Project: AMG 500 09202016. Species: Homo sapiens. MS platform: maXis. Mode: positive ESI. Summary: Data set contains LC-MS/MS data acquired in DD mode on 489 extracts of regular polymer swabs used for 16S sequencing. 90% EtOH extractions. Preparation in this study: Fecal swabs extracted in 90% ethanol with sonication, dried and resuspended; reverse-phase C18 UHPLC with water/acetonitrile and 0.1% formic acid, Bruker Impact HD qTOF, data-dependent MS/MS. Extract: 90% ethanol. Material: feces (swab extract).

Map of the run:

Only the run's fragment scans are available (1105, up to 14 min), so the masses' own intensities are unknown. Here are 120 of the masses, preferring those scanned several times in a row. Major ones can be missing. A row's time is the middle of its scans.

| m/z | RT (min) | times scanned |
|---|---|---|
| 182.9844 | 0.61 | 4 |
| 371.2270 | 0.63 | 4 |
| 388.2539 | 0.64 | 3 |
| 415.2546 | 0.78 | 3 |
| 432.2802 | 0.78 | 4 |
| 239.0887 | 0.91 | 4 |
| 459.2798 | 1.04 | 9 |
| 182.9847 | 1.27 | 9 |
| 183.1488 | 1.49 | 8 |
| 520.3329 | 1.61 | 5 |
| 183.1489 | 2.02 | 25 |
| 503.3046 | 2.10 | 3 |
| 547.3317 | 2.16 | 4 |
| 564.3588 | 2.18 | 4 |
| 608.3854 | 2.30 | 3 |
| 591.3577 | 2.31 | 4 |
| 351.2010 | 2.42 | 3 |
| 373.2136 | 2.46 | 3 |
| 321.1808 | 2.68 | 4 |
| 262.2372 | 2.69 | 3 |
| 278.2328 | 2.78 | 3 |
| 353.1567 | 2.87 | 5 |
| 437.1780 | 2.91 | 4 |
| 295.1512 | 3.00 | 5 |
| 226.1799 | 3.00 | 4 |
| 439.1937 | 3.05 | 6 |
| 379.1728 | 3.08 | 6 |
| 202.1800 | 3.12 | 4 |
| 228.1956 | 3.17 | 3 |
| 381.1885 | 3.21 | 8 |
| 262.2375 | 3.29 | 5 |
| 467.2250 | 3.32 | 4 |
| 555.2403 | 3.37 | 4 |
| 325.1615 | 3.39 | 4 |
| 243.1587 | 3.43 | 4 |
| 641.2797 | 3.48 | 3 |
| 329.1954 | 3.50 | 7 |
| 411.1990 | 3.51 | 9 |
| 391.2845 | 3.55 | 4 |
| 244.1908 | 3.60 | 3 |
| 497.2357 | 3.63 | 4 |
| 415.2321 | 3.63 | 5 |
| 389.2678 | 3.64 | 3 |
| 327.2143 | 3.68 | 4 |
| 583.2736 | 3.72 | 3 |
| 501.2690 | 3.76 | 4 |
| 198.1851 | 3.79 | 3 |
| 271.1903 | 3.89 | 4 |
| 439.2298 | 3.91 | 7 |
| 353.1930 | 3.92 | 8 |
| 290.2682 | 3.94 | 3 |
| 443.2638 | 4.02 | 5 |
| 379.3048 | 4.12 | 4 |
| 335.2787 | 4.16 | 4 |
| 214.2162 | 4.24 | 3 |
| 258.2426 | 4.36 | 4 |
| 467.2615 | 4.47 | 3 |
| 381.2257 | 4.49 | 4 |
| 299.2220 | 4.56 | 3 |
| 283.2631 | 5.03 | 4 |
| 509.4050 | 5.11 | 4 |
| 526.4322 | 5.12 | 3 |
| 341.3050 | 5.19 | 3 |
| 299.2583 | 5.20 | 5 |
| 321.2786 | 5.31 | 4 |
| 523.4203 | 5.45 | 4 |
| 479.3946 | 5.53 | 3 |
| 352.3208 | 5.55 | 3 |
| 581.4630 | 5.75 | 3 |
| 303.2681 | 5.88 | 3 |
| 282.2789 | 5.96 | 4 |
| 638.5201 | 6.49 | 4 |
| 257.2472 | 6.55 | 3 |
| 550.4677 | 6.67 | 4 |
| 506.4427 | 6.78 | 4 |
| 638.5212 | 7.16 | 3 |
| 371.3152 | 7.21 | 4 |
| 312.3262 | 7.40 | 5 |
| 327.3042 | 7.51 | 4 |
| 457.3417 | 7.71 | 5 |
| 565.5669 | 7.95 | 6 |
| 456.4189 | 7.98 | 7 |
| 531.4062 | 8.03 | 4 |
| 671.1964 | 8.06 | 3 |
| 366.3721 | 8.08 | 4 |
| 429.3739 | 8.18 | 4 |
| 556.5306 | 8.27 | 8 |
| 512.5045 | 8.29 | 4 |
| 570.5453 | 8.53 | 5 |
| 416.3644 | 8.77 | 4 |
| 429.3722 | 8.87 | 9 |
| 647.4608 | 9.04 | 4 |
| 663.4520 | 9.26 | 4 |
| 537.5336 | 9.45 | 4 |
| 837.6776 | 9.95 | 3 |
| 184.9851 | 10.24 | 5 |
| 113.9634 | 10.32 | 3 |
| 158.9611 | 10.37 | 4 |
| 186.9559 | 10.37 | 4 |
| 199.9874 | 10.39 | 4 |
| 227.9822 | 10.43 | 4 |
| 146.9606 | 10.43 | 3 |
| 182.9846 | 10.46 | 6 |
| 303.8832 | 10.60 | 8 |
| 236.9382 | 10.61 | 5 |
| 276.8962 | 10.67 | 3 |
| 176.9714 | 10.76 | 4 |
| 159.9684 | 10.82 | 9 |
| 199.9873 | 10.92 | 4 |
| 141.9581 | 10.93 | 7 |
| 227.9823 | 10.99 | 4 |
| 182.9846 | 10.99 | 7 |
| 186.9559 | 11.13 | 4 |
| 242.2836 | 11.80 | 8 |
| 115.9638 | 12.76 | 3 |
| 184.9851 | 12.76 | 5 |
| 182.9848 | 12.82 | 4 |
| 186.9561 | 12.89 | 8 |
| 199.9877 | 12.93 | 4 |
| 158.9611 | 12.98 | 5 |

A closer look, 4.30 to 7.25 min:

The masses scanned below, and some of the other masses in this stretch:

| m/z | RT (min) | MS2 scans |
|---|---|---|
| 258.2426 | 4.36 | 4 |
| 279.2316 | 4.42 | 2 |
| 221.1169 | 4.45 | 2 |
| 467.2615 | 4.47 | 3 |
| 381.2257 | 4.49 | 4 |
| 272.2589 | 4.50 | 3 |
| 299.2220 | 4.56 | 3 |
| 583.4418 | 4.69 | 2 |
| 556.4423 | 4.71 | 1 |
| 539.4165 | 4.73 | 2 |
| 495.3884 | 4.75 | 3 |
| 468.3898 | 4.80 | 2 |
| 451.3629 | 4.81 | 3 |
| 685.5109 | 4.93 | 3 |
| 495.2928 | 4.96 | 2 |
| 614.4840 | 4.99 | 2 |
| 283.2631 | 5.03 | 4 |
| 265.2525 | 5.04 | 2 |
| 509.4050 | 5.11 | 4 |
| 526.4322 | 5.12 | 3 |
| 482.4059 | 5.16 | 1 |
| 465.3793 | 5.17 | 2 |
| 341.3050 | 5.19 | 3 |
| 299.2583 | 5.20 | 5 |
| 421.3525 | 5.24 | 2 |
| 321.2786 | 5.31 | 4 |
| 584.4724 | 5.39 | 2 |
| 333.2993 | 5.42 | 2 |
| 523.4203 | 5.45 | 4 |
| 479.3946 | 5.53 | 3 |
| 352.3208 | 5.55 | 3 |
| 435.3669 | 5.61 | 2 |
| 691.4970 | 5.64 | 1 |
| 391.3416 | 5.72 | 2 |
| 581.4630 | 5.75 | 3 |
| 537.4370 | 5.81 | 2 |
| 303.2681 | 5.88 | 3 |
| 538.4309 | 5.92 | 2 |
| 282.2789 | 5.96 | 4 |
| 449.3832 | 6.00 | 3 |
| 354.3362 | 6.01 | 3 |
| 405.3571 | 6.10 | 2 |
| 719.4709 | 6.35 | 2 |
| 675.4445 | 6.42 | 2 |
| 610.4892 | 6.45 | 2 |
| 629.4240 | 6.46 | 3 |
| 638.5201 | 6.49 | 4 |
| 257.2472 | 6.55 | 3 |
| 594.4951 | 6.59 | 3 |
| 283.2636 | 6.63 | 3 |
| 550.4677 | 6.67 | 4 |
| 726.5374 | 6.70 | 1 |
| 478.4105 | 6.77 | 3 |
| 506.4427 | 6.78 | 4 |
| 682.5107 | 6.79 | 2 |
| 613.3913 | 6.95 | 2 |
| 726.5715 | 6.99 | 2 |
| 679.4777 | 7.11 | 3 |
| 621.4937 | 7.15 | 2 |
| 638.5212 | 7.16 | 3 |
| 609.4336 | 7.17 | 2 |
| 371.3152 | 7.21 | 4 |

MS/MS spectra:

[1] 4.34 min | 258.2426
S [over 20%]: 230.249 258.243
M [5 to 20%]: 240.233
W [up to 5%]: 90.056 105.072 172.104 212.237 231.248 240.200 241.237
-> Precursor loses H2O to 240.233. Composition C15H32NO2+; not identified further. A better scan would help confirm this.

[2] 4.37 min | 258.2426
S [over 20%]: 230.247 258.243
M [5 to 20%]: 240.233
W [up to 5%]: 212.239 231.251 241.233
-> Precursor loses CO to 230.247. Composition C15H32NO2+; not identified further. A better scan would help confirm this. (p = 0.95)

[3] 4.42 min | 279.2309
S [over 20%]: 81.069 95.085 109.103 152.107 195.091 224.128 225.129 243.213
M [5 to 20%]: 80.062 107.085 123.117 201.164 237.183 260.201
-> Precursor loses C3H6 to 237.183. Best ion formula, uncertain: C18H31O2+. Some main peaks are unassigned, so the spectrum may be mixed.

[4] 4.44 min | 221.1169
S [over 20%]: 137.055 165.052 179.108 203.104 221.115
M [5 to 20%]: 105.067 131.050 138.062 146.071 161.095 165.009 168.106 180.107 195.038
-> Precursor loses C2H4O2 to 161.095. Composition C13H17O3+; not identified further. A better scan would help confirm this.

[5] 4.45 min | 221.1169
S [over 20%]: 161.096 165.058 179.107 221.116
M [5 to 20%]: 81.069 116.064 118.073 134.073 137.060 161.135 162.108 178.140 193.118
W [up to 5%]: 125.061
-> Precursor loses C2H2O to 179.107, C2H4O2 to 161.096. C13H17O3+; most likely C13H16O3 as [M+H]+. No structure assigned. (p = 0.72)

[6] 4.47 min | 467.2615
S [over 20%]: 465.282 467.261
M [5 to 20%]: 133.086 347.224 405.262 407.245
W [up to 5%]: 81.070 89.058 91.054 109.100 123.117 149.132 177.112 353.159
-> Best ion formula, uncertain: C23H40NaO8+. A better scan would help confirm this.

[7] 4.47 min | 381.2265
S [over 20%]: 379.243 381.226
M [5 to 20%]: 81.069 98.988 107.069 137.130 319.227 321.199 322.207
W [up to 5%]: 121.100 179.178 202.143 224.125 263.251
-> Composition C19H34NaO6+; not identified further. A better scan would help confirm this.

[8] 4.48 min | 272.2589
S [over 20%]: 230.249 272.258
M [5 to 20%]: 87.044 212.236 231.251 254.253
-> Precursor loses C2H2O to 230.249, C2H4O2 to 212.236. C16H34NO2+; most likely C16H33NO2 as [M+H]+. No structure assigned. A better scan would help confirm this. (p = 0.71).
Candidates for C16H33NO2 [M+H]+, with the chance of each: 0.18 N-dodecyl-N-(2-hydroxyethyl)acetamide, CCCCCCCCCCCCN(CCO)C(C)=O; 0.82 not listed

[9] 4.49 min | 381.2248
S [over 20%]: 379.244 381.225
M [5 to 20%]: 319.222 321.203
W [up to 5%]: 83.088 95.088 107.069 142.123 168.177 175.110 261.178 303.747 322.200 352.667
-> Precursor loses C2H4O2 to 321.203. Best ion formula, uncertain: C19H34NaO6+. A better scan would help confirm this.

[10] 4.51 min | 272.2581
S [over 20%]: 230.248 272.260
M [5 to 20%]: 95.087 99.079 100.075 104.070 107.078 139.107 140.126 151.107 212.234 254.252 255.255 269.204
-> Precursor loses C2H2O to 230.248. C16H34NO2+; most likely C16H33NO2 as [M+H]+. No structure assigned. A better scan would help confirm this. (p = 0.70).
Candidates for C16H33NO2 [M+H]+, with the chance of each: 0.18 N-dodecyl-N-(2-hydroxyethyl)acetamide, CCCCCCCCCCCCN(CCO)C(C)=O; 0.82 not listed

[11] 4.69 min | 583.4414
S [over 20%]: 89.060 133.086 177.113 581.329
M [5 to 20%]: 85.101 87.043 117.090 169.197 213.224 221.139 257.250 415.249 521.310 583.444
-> [M+H]+ of C30H62O10: Polidocanol, CCCCCCCCCCCCOCCOCCOCCOCCOCCOCCOCCOCCOCCO, or an isomer much like it. (p = 0.92). Class: Organooxygen compounds.
Candidates for C30H62O10 [M+H]+, with the chance of each: 0.48 Polidocanol, CCCCCCCCCCCCOCCOCCOCCOCCOCCOCCOCCOCCOCCO; 0.52 not listed

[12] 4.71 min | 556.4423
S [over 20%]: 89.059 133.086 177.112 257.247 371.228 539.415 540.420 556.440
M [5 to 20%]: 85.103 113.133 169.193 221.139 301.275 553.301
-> Precursor loses NH3 to 539.415. [M+NH4]+ of C28H58O9; a weak lead is Octaethylene glycol monododecyl ether, CCCCCCCCCCCCOCCOCCOCCOCCOCCOCCOCCOCCO or something close to it. (p = 0.62)

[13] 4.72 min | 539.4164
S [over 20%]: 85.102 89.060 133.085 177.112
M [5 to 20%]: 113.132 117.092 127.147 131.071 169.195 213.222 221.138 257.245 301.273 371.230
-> Elutes with scan 12, and together they fit one molecule, C28H58O9, as [M+NH4]+ there and [M+H]+ here. So this ion is probably C28H59O9+.
Candidates for C28H58O9 [M+H]+, with the chance of each: 0.50 Octaethylene glycol monododecyl ether, CCCCCCCCCCCCOCCOCCOCCOCCOCCOCCOCCOCCO; 0.50 not listed

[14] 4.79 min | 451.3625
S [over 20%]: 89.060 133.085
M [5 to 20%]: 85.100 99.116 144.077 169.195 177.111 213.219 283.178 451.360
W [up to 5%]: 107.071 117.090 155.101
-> Composition C24H51O7+; not identified further. (p = 1.00) Class: Organooxygen compounds.

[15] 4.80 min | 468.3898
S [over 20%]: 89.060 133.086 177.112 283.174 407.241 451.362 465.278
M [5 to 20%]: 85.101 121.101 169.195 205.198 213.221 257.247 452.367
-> Precursor loses NH3 to 451.362. [M+NH4]+ of C24H50O7; a weak lead is Hexaethylene glycol monododecyl ether, CCCCCCCCCCCCOCCOCCOCCOCCOCCOCCO or something close to it. (p = 0.50).
Candidates for C24H50O7 [M+NH4]+, with the chance of each: 0.40 Hexaethylene glycol monododecyl ether, CCCCCCCCCCCCOCCOCCOCCOCCOCCOCCO; 0.60 not listed

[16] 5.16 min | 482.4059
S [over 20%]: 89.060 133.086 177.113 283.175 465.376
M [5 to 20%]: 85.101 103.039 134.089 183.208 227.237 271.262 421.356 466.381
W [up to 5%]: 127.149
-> C25H56NO7+; most likely C25H52O7 as [M+NH4]+. No structure assigned. (p = 0.97)

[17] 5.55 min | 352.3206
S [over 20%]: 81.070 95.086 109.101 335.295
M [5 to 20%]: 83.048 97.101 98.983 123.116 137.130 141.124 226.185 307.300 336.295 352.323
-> Composition C22H42NO2+; not identified further. (p = 0.95)

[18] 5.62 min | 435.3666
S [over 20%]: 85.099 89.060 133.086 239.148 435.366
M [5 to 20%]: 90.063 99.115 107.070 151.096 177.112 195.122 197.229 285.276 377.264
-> C24H51O6+; most likely C24H50O6 as [M+H]+. No structure assigned. (p = 0.98).
Candidates for C24H50O6 [M+H]+, with the chance of each: 0.47 CCCCCCCCCCCCCCOCCOCCOCCOCCOCCO; 0.53 not listed

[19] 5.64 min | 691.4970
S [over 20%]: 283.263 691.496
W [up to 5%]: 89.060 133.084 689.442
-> Best ion formula, uncertain: C35H72NaO11+. Another ion of the same compound would help confirm this. (p = 0.53)

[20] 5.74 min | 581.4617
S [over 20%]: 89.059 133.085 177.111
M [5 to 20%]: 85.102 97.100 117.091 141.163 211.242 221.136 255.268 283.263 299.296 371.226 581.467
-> C31H65O9+; most likely C31H64O9 as [M+H]+. No structure assigned. (p = 0.96).
Candidates for C31H64O9 [M+H]+, with the chance of each: 0.38 CCCCCCCCCCCCCCCOCCOCCOCCOCCOCCOCCOCCOCCO; 0.62 not listed

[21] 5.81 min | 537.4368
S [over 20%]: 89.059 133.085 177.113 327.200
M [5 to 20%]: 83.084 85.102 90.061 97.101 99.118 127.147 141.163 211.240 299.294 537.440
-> C29H61O8+; most likely C29H60O8 as [M+H]+. No structure assigned. (p = 0.98).
Candidates for C29H60O8 [M+H]+, with the chance of each: 0.37 CCCCCCCCCCCCCCCOCCOCCOCCOCCOCCOCCOCCO; 0.03 CC(C)CCCC(C)CCCC(C)CCOCCOCCOCCOCCOCCOCCOCCO; 0.60 not listed

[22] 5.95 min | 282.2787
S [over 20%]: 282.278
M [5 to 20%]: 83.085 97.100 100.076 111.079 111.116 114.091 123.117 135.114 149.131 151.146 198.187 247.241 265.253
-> Composition C18H36NO+; not identified further. May be an in-source fragment. (p = 1.00)

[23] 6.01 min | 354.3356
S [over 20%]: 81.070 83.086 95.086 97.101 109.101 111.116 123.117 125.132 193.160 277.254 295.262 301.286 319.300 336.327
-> C22H44NO2+; most likely C22H43NO2 as [M+H]+. No structure assigned. (p = 0.84)

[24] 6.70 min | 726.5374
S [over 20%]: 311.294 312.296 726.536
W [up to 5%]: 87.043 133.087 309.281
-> C37H76NO12+; most likely C37H72O12 as [M+NH4]+. No structure assigned. (p = 0.85).
Candidates for C37H72O12 [M+NH4]+, with the chance of each: 0.30 CCCCCCCCCCCCCCCCCC(=O)OCCOCCOCCOCCOCCOCCOCCOCCOCCC(=O)O; 0.20 CCCCCCCCCCCCCCCCCC(=O)OCCOCCOCCOCCOCCOCCOCCOCCOCC(=O)OC; 0.50 not listed

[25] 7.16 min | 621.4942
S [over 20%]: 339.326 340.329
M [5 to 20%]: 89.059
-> C34H69O9+; most likely C34H68O9 as [M+H]+. No structure assigned. (p = 0.92).
Candidates for C34H68O9 [M+H]+, with the chance of each: 0.20 CCCCCCCCCCCCCCCCCCCC(=O)OCCOCCOCCOCCOCCOCCOCCO (in silico); 0.80 not listed

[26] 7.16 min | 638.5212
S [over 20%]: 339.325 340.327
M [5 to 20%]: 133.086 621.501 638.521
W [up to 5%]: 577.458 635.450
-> Appears at about the same time as scan 25, and together they fit one molecule, C34H68O9, as [M+H]+ there and [M+NH4]+ here. The ion is then C34H72NO9+.
Candidates for C34H68O9 [M+NH4]+, with the chance of each: 0.18 CCCCCCCCCCCCCCCCCCCC(=O)OCCOCCOCCOCCOCCOCCOCCO (in silico); 0.07 CCCCCCCCC=CCCCCCCCCOCCOCCOCCOCCOCCOCCOCCOCCO; 0.75 not listed

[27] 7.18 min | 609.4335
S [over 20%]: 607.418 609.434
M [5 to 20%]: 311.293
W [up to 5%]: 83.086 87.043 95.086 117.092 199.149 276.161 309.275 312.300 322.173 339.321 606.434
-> By mass alone: 117.092 C6H13O2+, 95.086 C7H11+, 87.043 C4H7O2+, 83.086 C6H11+.

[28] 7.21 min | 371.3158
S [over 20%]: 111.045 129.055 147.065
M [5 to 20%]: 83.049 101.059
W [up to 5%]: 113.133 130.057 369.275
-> Level 3: C22H42O4 | [M+H]+ | Di(2-ethylhexyl) adipate or isomer | CCCCC(CC)COC(=O)CCCCC(=O)OCC(CC)CCCC

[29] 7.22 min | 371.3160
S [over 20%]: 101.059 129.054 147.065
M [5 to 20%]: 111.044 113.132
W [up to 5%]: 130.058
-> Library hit: Di(2-ethylhexyl) adipate; C22H42O4; [M+H]+; CCCCC(CC)COC(=O)CCCCC(=O)OCC(CC)CCCC. No standard was run, so an isomer is possible.

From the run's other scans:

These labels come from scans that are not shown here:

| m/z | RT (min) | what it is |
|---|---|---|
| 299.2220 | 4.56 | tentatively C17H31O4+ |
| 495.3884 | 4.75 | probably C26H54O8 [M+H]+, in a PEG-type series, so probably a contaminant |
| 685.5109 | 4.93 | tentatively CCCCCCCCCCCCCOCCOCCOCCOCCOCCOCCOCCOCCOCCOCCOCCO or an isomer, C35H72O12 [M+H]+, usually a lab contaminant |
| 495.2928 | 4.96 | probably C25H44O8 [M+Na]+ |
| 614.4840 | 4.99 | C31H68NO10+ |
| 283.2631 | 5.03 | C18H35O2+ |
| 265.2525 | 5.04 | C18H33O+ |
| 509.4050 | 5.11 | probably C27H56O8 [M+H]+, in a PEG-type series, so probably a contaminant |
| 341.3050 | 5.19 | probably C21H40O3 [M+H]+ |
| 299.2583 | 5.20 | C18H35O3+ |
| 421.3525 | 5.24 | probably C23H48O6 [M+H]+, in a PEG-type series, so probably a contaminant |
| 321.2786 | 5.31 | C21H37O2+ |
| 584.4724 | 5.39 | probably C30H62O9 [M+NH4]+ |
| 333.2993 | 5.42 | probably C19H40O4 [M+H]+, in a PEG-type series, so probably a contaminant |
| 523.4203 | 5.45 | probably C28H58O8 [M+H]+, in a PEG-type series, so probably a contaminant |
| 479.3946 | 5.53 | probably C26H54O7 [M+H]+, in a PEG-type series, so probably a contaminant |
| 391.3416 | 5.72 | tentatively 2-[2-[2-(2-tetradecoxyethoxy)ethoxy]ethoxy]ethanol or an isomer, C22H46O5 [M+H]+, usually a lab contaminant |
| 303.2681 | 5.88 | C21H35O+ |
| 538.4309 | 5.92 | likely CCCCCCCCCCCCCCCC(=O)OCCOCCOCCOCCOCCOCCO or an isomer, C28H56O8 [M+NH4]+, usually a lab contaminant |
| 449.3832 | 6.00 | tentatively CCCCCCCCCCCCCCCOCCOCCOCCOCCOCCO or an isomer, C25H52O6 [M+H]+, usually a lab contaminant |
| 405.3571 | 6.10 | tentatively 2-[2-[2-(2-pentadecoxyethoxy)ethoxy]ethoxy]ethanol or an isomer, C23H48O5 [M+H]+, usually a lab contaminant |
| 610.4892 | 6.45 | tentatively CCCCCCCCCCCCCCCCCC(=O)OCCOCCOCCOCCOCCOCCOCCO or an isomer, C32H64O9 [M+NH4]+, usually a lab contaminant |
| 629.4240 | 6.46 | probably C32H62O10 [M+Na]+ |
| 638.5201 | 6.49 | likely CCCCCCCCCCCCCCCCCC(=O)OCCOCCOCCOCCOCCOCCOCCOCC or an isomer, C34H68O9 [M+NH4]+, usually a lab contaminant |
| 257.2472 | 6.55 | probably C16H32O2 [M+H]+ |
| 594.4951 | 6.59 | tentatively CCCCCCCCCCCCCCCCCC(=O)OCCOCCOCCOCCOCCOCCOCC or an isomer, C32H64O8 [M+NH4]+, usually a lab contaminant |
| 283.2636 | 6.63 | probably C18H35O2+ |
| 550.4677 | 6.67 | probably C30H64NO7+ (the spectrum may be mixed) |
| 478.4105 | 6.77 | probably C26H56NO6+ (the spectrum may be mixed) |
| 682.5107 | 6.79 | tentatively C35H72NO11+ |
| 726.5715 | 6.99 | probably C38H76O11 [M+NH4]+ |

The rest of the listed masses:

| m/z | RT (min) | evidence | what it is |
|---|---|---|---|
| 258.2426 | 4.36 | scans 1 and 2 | probably C15H32NO2+ |
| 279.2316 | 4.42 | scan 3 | tentatively C18H31O2+ (the spectrum may be mixed) |
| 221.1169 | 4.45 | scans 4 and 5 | probably C13H16O3 [M+H]+ |
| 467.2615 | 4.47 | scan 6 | tentatively C23H40NaO8+ |
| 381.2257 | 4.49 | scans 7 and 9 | probably C19H34NaO6+ |
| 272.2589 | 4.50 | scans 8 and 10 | probably C16H33NO2 [M+H]+ |
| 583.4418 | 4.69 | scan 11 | Polidocanol or an isomer, C30H62O10 [M+H]+, usually a lab contaminant |
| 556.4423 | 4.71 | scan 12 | tentatively Octaethylene glycol monododecyl ether or an isomer, C28H58O9 [M+NH4]+, usually a lab contaminant |
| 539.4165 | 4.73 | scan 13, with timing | probably [M+H]+ of the molecule that gives 556.4423 (tentatively Octaethylene glycol monododecyl ether or an isomer), usually a lab contaminant |
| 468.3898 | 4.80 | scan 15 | tentatively Hexaethylene glycol monododecyl ether or an isomer, C24H50O7 [M+NH4]+, usually a lab contaminant |
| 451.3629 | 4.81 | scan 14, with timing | probably [M+H]+ of the molecule that gives 468.3898 (tentatively Hexaethylene glycol monododecyl ether or an isomer), usually a lab contaminant |
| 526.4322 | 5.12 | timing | probably [M+NH4]+ of the molecule that gives 509.4050 (C27H56O8), in a PEG-type series, so probably a contaminant |
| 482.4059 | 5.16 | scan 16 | probably C25H52O7 [M+NH4]+ |
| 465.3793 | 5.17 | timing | probably [M+H]+ of the molecule that gives 482.4059 (C25H52O7) |
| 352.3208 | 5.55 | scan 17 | C22H42NO2+ |
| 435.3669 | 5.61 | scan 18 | probably C24H50O6 [M+H]+, in a PEG-type series, so probably a contaminant |
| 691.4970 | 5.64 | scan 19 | tentatively C35H72NaO11+ |
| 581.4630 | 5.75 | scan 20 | probably C31H64O9 [M+H]+ |
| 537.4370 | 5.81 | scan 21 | probably C29H60O8 [M+H]+ |
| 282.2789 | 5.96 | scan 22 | C18H36NO+ |
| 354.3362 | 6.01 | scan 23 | probably C22H43NO2 [M+H]+ |
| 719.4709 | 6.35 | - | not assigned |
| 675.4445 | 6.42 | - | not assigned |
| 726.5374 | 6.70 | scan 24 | probably C37H72O12 [M+NH4]+ |
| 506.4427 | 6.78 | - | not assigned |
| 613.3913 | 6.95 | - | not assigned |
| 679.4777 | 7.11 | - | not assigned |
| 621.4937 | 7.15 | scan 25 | probably C34H68O9 [M+H]+ |
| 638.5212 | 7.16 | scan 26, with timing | probably [M+NH4]+ of the molecule that gives 621.4937 (C34H68O9) |
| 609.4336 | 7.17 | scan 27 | not assigned |
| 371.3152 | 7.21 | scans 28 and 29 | putatively Di(2-ethylhexyl) adipate, C22H42O4 [M+H]+, usually a lab contaminant |

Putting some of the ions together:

- At 4.71 min, 2 masses probably come from one molecule, tentatively Octaethylene glycol monododecyl ether or an isomer (C28H58O9), usually a lab contaminant: 556.4423 [M+NH4]+ and 539.4165 [M+H]+.
- At 4.80 min, 2 masses probably come from one molecule, tentatively Hexaethylene glycol monododecyl ether or an isomer (C24H50O7), usually a lab contaminant: 468.3898 [M+NH4]+ and 451.3629 [M+H]+.
- At 5.11 min, 2 masses probably come from one molecule, C27H56O8, in a PEG-type series, so probably a contaminant: 509.4050 [M+H]+ and 526.4322 [M+NH4]+.
- At 5.16 min, 2 masses probably come from one molecule, C25H52O7: 482.4059 [M+NH4]+ and 465.3793 [M+H]+.
- At 7.15 min, 2 masses probably come from one molecule, C34H68O9: 621.4937 [M+H]+ and 638.5212 [M+NH4]+.